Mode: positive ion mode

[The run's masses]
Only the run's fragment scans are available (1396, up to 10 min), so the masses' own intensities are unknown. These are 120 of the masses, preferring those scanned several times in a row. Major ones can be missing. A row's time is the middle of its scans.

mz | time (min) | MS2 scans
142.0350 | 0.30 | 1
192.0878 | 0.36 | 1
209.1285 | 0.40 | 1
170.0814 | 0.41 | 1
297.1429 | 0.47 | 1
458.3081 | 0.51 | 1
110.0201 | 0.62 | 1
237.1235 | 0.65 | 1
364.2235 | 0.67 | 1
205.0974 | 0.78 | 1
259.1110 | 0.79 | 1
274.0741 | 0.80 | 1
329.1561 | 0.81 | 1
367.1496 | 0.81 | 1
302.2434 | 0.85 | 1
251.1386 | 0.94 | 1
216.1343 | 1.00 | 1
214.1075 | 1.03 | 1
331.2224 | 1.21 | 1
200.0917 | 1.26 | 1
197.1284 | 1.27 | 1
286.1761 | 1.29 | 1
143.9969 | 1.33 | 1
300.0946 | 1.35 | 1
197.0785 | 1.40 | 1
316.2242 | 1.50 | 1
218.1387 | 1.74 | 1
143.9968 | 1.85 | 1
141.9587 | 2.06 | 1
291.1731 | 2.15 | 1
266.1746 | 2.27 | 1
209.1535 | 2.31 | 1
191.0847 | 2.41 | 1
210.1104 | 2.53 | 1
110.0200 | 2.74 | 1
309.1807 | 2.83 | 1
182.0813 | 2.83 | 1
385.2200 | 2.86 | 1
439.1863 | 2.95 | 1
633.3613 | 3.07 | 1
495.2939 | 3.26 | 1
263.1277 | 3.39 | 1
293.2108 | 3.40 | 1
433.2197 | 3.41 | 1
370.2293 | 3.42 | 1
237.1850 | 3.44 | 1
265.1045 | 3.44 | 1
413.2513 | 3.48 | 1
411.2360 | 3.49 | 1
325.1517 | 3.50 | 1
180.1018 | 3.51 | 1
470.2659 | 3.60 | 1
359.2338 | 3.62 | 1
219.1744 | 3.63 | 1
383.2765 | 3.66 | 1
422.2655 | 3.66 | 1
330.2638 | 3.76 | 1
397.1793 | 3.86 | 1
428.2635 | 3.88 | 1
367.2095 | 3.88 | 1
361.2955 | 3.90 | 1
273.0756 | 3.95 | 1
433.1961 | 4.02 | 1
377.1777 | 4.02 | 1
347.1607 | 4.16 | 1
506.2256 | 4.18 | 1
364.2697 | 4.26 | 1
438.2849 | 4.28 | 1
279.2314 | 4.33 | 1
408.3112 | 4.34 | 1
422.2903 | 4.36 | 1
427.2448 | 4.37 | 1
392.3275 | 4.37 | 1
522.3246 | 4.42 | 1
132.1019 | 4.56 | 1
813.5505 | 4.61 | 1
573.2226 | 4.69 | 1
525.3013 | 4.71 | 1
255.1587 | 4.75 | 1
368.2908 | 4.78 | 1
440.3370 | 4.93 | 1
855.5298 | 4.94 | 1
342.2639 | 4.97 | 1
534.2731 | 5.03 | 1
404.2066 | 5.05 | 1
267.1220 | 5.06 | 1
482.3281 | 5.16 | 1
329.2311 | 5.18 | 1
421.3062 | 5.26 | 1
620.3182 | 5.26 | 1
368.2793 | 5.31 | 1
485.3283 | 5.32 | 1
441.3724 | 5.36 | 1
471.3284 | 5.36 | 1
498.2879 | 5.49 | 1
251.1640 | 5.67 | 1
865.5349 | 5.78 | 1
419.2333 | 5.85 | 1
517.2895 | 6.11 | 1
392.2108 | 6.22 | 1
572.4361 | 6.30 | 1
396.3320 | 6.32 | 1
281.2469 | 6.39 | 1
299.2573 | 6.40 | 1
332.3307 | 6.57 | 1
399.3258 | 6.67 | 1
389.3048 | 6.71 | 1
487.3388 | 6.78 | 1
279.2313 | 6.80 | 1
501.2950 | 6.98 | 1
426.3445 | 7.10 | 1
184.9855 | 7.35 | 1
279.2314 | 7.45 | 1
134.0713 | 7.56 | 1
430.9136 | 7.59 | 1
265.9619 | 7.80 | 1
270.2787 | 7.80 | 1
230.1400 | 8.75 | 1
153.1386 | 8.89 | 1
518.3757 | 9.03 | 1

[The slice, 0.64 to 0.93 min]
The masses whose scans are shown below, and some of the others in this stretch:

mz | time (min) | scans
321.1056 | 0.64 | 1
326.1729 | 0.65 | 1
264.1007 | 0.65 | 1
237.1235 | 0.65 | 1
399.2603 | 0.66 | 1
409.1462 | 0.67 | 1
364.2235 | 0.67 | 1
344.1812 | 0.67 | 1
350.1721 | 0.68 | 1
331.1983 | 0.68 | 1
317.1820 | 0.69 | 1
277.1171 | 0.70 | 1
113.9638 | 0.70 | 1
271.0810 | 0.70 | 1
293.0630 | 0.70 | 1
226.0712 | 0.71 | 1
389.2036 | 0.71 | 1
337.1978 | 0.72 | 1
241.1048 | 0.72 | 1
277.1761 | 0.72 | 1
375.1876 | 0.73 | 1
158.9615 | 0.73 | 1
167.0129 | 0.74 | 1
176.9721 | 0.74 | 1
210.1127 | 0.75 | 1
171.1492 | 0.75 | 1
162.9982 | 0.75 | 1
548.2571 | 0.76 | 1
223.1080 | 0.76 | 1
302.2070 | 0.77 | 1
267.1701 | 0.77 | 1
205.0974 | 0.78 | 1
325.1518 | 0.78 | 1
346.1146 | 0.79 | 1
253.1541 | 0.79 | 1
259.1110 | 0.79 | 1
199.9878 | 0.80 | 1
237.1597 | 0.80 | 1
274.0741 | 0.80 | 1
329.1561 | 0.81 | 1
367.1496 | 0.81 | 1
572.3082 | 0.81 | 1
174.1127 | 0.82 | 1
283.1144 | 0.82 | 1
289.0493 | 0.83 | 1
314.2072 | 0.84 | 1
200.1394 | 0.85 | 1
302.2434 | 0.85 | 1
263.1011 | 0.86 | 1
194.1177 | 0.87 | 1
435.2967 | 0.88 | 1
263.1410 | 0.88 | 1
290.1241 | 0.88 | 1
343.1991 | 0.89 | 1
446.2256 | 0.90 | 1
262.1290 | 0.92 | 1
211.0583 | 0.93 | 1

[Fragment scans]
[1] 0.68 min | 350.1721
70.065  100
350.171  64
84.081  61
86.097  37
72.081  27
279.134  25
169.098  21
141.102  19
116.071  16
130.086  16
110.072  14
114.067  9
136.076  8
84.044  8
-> Fragment formulas: 86.097 C5H12N+, 84.081 C5H10N+, 72.081 C4H10N+, 70.065 C4H8N+. Ion C17H24N3O5+, likely [M+H]+ of C17H23N3O5; structure open. Estimated probability 0.91.
Ranked candidates for C17H23N3O5 [M+H]+: Ala-Pro-Tyr, CC(N)C(=O)N1CCCC1C(=O)NC(Cc1ccc(O)cc1)C(=O)O 10%; other 90%

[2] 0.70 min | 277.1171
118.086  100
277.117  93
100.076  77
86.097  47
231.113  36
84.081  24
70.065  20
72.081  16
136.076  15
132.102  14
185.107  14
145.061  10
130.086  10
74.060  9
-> Precursor loses CH2O2 to 231.113. Fragments: 231.113 C13H15N2O2+, 118.086 C5H12NO2+, 100.076 C5H10NO+, 86.097 C5H12N+. Ion C14H17N2O4+, likely [M+H]+ of C14H16N2O4; structure open. Estimated probability 0.73.

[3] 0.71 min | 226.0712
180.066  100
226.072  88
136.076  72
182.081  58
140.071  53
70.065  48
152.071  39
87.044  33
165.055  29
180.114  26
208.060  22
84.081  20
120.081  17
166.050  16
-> Assigned ions: 180.066 C9H10NO3+, 136.076 C8H10NO+. Ion C10H12NO5+, likely [M+H]+ of C10H11NO5; structure open. Estimated probability 0.91.

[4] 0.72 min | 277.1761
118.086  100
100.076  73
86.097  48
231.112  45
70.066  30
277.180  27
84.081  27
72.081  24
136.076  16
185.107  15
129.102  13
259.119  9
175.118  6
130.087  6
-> Ion C12H25N2O5+, likely [M+H]+ of C12H24N2O5; structure open. Estimated probability 0.89. Class: Carboxylic acids and derivatives. This scan alone may not settle the call.

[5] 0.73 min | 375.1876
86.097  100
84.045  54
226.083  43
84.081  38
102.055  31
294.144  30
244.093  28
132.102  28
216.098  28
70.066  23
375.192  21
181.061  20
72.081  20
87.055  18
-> Peaks explained: 226.083 C9H12N3O4+, 86.097 C5H12N+, 84.081 C5H10N+, 84.045 C4H6NO+. [M+H]+ of C15H26N4O7; a weak lead is Asn-Glu-Ile, CCC(C)C(NC(=O)C(CCC(=O)O)NC(=O)C(N)CC(N)=O)C(=O)O or something close to it. Estimated probability 0.52. Class: Polypeptides.
Ranked candidates for C15H26N4O7 [M+H]+: Asn-Glu-Ile, CCC(C)C(NC(=O)C(CCC(=O)O)NC(=O)C(N)CC(N)=O)C(=O)O 34%; Asn-Glu-Leu, CC(C)CC(NC(=O)C(CCC(=O)O)NC(=O)C(N)CC(N)=O)C(=O)O 3%; other 63%

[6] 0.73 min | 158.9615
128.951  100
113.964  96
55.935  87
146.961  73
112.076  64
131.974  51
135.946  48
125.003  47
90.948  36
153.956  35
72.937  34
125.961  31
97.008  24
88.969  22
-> Reads as salt cluster ion. Estimated probability 0.80.

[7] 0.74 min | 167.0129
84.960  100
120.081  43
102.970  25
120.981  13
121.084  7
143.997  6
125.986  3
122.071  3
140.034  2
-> Likely calcium adduct ion: CaC5H7N2O2+. Estimated probability 0.86.

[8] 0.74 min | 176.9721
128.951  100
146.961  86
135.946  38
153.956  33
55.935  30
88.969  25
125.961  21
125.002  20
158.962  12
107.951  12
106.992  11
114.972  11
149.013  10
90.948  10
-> Reads as inorganic or metal-containing ion. Estimated probability 0.80.

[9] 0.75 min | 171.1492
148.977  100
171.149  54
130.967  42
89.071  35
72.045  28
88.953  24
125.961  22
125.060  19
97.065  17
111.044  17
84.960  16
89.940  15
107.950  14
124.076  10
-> Assigned product ions: 89.071 C3H9N2O+, 72.045 C3H6NO+. Ion formula probably C9H19N2O+. Some main peaks are unassigned, so the spectrum may be mixed.

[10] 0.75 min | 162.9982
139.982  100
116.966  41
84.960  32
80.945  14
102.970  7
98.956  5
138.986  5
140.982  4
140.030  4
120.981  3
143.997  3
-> Reads as inorganic or metal-containing ion. This scan alone may not settle the call. Estimated probability 0.78.

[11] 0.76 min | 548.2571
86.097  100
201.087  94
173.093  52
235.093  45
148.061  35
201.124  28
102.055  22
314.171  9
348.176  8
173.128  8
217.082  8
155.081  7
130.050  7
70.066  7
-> Assigned ions: 201.087 C8H13N2O4+, 86.097 C5H12N+. Ion C22H38N5O11+, likely [M+H]+ of C22H37N5O11; structure open. Estimated probability 1.00.

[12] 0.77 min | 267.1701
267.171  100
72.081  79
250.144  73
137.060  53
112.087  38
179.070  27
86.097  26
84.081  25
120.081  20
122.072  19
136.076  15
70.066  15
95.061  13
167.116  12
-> Precursor loses NH3 to 250.144. Assigned ions: 250.144 C14H20NO3+, 179.070 C10H11O3+, 137.060 C8H9O2+, 72.081 C4H10N+. [M+H]+ of C14H22N2O3; best candidate, uncertain: COc1cc(CCC(=O)NCCCCN)ccc1O. Estimated probability 0.59. Class: Phenols.
Ranked candidates for C14H22N2O3 [M+H]+: COc1cc(CCC(=O)NCCCCN)ccc1O 59%; COc1ccc(CCC(=O)NCCCCN)cc1O (in silico) 4%; other 37%

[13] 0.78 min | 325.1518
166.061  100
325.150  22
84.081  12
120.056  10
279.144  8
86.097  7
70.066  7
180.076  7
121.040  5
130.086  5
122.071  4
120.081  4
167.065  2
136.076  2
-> Fragments with one fitting formula: 120.056 C6H6N3+, 86.097 C5H12N+, 84.081 C5H10N+, 70.066 C4H8N+. Candidate ion formulas, none certain: C14H21N4O5+ 0.18. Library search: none.

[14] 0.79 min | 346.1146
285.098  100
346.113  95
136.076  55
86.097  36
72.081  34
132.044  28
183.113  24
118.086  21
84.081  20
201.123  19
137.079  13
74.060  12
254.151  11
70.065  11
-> Fragments with one fitting formula: 118.086 C5H12NO2+, 86.097 C5H12N+, 84.081 C5H10N+, 74.060 C3H8NO+, 72.081 C4H10N+. No formula scored well. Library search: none.

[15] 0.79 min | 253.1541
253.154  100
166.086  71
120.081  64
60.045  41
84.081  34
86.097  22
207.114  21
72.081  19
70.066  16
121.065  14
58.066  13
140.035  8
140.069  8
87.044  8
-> Precursor loses C2H6O to 207.114. Ion formula probably C13H21N2O3+. This spectrum alone may not be enough to confirm it. Estimated probability 0.57.

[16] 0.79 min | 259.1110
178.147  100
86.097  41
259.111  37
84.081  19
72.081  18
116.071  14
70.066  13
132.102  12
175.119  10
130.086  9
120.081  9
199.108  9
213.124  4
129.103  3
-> Candidate ion formulas, none certain: C11H19N2O3S+ 0.78. The first would be C11H18N2O3S as [M+H]+. Assuming C11H19N2O3S+: fragments: 132.102 C6H14NO2+, 116.071 C5H10NO2+, 86.097 C5H12N+, 84.081 C5H10N+, 72.081 C4H10N+, 70.066 C4H8N+. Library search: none.

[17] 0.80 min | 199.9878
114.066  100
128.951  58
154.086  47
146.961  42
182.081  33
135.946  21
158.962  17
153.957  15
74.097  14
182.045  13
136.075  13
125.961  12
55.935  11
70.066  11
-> Reads as inorganic or metal-containing ion. Estimated probability 0.80.

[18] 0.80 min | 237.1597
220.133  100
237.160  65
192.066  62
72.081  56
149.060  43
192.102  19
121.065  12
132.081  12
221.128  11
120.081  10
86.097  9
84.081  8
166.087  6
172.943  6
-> Precursor loses NH3 to 220.133, C2H7N to 192.102. Assigned ions: 220.133 C13H18NO2+, 192.102 C11H14NO2+, 149.060 C9H9O2+, 72.081 C4H10N+. Ion C13H21N2O2+, likely [M+H]+ of C13H20N2O2; structure open. Estimated probability 0.80.
Ranked candidates for C13H20N2O2 [M+H]+: N-(4-aminobutyl)-3-(4-hydroxyphenyl)propanimidic acid, NCCCCNC(=O)CCc1ccc(O)cc1 18%; N-(4-aminobutyl)-3-(2-hydroxyphenyl)propanamide, NCCCCNC(=O)CCc1ccccc1O 7%; other 75%

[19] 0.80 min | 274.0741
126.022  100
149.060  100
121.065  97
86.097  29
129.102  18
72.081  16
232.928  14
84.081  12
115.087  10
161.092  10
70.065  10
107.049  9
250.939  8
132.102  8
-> Ion C11H16NO5S+, likely [M+H]+ of C11H15NO5S; structure open. Estimated probability 0.99. Class: Fatty Acyls.
Ranked candidates for C11H15NO5S [M+H]+: O=C(CCc1cccc(O)c1)NCCS(=O)(=O)O (in silico) 19%; other 81%

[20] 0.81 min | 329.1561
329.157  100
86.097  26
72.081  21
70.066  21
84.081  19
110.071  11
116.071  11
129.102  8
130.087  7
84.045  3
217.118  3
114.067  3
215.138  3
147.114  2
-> Fragments with one fitting formula: 110.071 C5H8N3+, 86.097 C5H12N+, 84.081 C5H10N+, 72.081 C4H10N+, 70.066 C4H8N+. No formula scored well. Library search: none.

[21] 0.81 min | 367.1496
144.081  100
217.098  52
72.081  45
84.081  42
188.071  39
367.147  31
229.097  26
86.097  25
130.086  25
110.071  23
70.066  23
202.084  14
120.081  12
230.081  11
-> Ion C17H23N2O7+, likely [M+H]+ of C17H22N2O7; structure open. Estimated probability 0.95.
Ranked candidates for C17H22N2O7 [M+H]+: Tryptophan 2-C-mannoside, NC(Cc1c(C2OC(CO)C(O)C(O)C2O)[nH]c2ccccc12)C(=O)O 21%; O=C(O)C1Cc2c([nH]c3ccccc23)C(C(O)C(O)C(O)C(O)CO)N1 8%; 1-beta-D-Glucopyranosyl-L-tryptophan, NC(Cc1cn(C2OC(CO)C(O)C(O)C2O)c2ccccc12)C(=O)O 3%; other 68%

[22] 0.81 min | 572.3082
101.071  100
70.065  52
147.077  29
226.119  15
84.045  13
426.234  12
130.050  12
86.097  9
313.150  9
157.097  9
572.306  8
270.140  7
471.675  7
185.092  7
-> Fragments with one fitting formula: 147.077 C5H11N2O3+, 130.050 C5H8NO3+, 101.071 C4H9N2O+, 84.045 C4H6NO+, 70.065 C4H8N+. Candidate ion formulas, none certain: C29H42N5O7+ 0.10. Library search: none.

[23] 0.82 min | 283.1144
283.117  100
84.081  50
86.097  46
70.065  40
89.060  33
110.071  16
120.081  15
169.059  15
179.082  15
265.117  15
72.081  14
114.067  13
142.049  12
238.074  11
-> Fragments with one fitting formula: 110.071 C5H8N3+, 89.060 C4H9O2+, 72.081 C4H10N+, 70.065 C4H8N+. Candidate ion formulas, none certain: C10H15N6O4+ 0.12. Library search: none.

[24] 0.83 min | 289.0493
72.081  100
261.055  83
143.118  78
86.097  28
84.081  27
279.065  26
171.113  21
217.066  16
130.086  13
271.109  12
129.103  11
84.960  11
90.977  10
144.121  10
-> Precursor loses CO to 261.055. Fragments with one fitting formula: 130.086 C6H12NO2+, 86.097 C5H12N+, 84.081 C5H10N+, 72.081 C4H10N+. Candidate ion formulas, none certain: C12H15Cl2N2O2+ 0.12. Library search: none.

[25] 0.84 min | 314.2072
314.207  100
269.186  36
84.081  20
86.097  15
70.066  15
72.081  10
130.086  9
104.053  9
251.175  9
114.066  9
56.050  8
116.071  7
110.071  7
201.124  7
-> Precursor loses CH3NO to 269.186. Ion formula probably C15H28N3O4+. Estimated probability 0.54.

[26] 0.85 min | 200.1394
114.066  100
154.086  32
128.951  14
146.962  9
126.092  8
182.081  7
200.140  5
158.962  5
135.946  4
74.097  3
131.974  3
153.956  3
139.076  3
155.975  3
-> Ion formula probably C9H18N3O2+. May be an in-source fragment. Estimated probability 0.75.

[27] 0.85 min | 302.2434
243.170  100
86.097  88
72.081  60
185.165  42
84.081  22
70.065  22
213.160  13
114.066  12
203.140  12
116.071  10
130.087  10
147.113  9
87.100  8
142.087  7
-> Precursor loses C3H9N to 243.170. Fragments with one fitting formula: 114.066 C4H8N3O+, 86.097 C5H12N+, 84.081 C5H10N+, 72.081 C4H10N+, 70.065 C4H8N+. Candidate ion formulas, none certain: C15H32N3O3+ 0.40. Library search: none. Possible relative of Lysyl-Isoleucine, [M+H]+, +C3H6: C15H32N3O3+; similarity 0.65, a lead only.

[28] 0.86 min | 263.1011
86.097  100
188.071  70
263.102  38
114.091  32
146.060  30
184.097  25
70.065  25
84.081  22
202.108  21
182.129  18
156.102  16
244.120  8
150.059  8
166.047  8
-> Assigned product ions: 188.071 C11H10NO2+, 146.060 C9H8NO+, 84.081 C5H10N+, 70.065 C4H8N+. Ion C13H15N2O4+, likely [M+H]+ of C13H14N2O4; structure open.

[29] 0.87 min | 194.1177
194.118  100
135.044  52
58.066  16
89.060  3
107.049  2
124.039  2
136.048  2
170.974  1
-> Precursor loses C3H9N to 135.044. Fragments: 135.044 C8H7O2+, 107.049 C7H7O+, 58.066 C3H8N+. [M]+ of C11H16NO2; best candidate, uncertain: (4-carboxyphenyl)methyl-trimethylazanium, C[N+](C)(C)Cc1ccc(C(=O)O)cc1. Estimated probability 0.57.
Ranked candidates for C11H16NO2 [M]+: (4-carboxyphenyl)methyl-trimethylazanium, C[N+](C)(C)Cc1ccc(C(=O)O)cc1 57%; (3-carboxyphenyl)methyl-trimethylazanium, C[N+](C)(C)Cc1cccc(C(=O)O)c1 6%; other 37%

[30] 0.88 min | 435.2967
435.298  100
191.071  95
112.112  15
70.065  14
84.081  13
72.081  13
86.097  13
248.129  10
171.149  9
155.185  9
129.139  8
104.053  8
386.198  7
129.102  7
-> Assigned product ions: 191.071 C11H11O3+, 112.112 C7H14N+, 86.097 C5H12N+, 84.081 C5H10N+, 72.081 C4H10N+, 70.065 C4H8N+. Formula only (level 4): C23H38N4O4, [M+H]+.

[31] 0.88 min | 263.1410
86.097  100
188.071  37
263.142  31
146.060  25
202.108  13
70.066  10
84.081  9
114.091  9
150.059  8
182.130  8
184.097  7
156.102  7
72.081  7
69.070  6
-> [M+H]+ of C11H22N2O3S; a weak lead is H-Ile-Met-OH, CCC(C)C(N)C(=O)NC(CCSC)C(=O)O or something close to it. Estimated probability 0.68. Class: Carboxylic acids and derivatives.
Ranked candidates for C11H22N2O3S [M+H]+: H-Ile-Met-OH, CCC(C)C(N)C(=O)NC(CCSC)C(=O)O 44%; Leu-met, CSCCC(NC(=O)C(N)CC(C)C)C(=O)O 5%; other 51%

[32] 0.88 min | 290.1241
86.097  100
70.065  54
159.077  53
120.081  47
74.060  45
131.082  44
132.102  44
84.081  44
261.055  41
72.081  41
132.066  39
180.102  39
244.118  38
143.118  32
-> Precursor loses CH2O2 to 244.118. Fragment formulas: 86.097 C5H12N+, 70.065 C4H8N+. Ion formula probably C12H20NO7+. Estimated probability 0.57.

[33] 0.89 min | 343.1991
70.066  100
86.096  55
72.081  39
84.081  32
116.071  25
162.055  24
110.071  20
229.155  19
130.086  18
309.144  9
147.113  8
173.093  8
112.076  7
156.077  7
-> Ion C15H27N4O5+, likely [M+H]+ of C15H26N4O5; structure open. Estimated probability 0.93.

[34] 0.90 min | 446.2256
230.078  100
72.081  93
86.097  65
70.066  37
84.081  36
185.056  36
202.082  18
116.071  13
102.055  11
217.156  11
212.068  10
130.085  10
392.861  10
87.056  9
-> Assigned ions: 230.078 C8H12N3O5+, 72.081 C4H10N+. Ion C18H32N5O8+, likely [M+H]+ of C18H31N5O8; structure open. Estimated probability 0.93. Class: Polypeptides.
Ranked candidates for C18H31N5O8 [M+H]+: CC(C)C(NC(=O)C(NC(=O)C(CC(N)=O)NC(=O)C(N)CC(=O)O)C(C)C)C(=O)O (in silico) 18%; other 82%

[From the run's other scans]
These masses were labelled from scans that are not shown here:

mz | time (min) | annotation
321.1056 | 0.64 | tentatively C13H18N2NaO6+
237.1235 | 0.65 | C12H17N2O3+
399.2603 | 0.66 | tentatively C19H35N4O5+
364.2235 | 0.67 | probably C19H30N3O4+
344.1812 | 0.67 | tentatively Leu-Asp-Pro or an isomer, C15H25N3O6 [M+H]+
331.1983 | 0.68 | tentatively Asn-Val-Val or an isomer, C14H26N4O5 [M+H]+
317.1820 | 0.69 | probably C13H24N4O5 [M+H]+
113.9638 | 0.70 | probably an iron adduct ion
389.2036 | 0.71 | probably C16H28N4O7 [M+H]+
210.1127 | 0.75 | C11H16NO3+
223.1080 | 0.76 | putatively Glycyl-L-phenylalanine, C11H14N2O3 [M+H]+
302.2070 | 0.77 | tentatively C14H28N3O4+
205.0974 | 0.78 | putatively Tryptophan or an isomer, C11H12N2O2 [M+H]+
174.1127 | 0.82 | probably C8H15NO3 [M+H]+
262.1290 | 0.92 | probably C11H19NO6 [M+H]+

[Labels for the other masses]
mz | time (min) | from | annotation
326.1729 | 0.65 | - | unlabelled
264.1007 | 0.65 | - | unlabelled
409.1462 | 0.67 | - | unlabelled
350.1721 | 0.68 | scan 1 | probably C17H23N3O5 [M+H]+
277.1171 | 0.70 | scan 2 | probably C14H16N2O4 [M+H]+
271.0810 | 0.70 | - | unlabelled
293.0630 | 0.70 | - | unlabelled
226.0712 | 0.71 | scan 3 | probably C10H11NO5 [M+H]+
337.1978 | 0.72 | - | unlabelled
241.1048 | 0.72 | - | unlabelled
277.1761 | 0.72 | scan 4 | probably C12H24N2O5 [M+H]+
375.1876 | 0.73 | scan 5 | tentatively Asn-Glu-Ile or an isomer, C15H26N4O7 [M+H]+
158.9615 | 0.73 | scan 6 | probably a salt cluster ion
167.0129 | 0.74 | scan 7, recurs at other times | probably a calcium adduct ion (perhaps background, or a peak's tail)
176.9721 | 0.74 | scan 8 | probably an inorganic or metal-containing ion
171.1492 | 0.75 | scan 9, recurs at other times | tentatively C9H19N2O+ (the spectrum may be mixed) (perhaps background, or a peak's tail)
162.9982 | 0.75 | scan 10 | probably an inorganic or metal-containing ion
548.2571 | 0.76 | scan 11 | probably C22H37N5O11 [M+H]+
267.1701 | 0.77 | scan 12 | tentatively COc1cc(CCC(=O)NCCCCN)ccc1O, C14H22N2O3 [M+H]+
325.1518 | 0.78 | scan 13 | unlabelled
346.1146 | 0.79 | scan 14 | unlabelled
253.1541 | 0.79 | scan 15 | tentatively C13H21N2O3+
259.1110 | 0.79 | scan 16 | unlabelled
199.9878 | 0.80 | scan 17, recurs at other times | probably an inorganic or metal-containing ion (perhaps background, or a peak's tail)
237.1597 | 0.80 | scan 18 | probably C13H20N2O2 [M+H]+
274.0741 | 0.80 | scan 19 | probably C11H15NO5S [M+H]+
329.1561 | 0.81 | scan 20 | unlabelled
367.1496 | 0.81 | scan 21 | probably C17H22N2O7 [M+H]+
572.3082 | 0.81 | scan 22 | unlabelled
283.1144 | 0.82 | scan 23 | unlabelled
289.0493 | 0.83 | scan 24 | unlabelled
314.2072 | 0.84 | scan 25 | tentatively C15H28N3O4+
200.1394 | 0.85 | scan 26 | tentatively C9H18N3O2+
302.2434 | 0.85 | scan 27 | unlabelled
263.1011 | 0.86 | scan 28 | probably C13H14N2O4 [M+H]+
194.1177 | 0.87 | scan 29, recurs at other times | tentatively (4-carboxyphenyl)methyl-trimethylazanium, C11H16NO2 [M]+, usually a lab contaminant (perhaps background, or a peak's tail)
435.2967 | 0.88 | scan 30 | probably C23H38N4O4 [M+H]+
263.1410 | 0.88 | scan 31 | tentatively H-Ile-Met-OH or an isomer, C11H22N2O3S [M+H]+
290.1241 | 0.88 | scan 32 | tentatively C12H20NO7+
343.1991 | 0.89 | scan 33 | probably C15H26N4O5 [M+H]+
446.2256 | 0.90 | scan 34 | probably C18H31N5O8 [M+H]+
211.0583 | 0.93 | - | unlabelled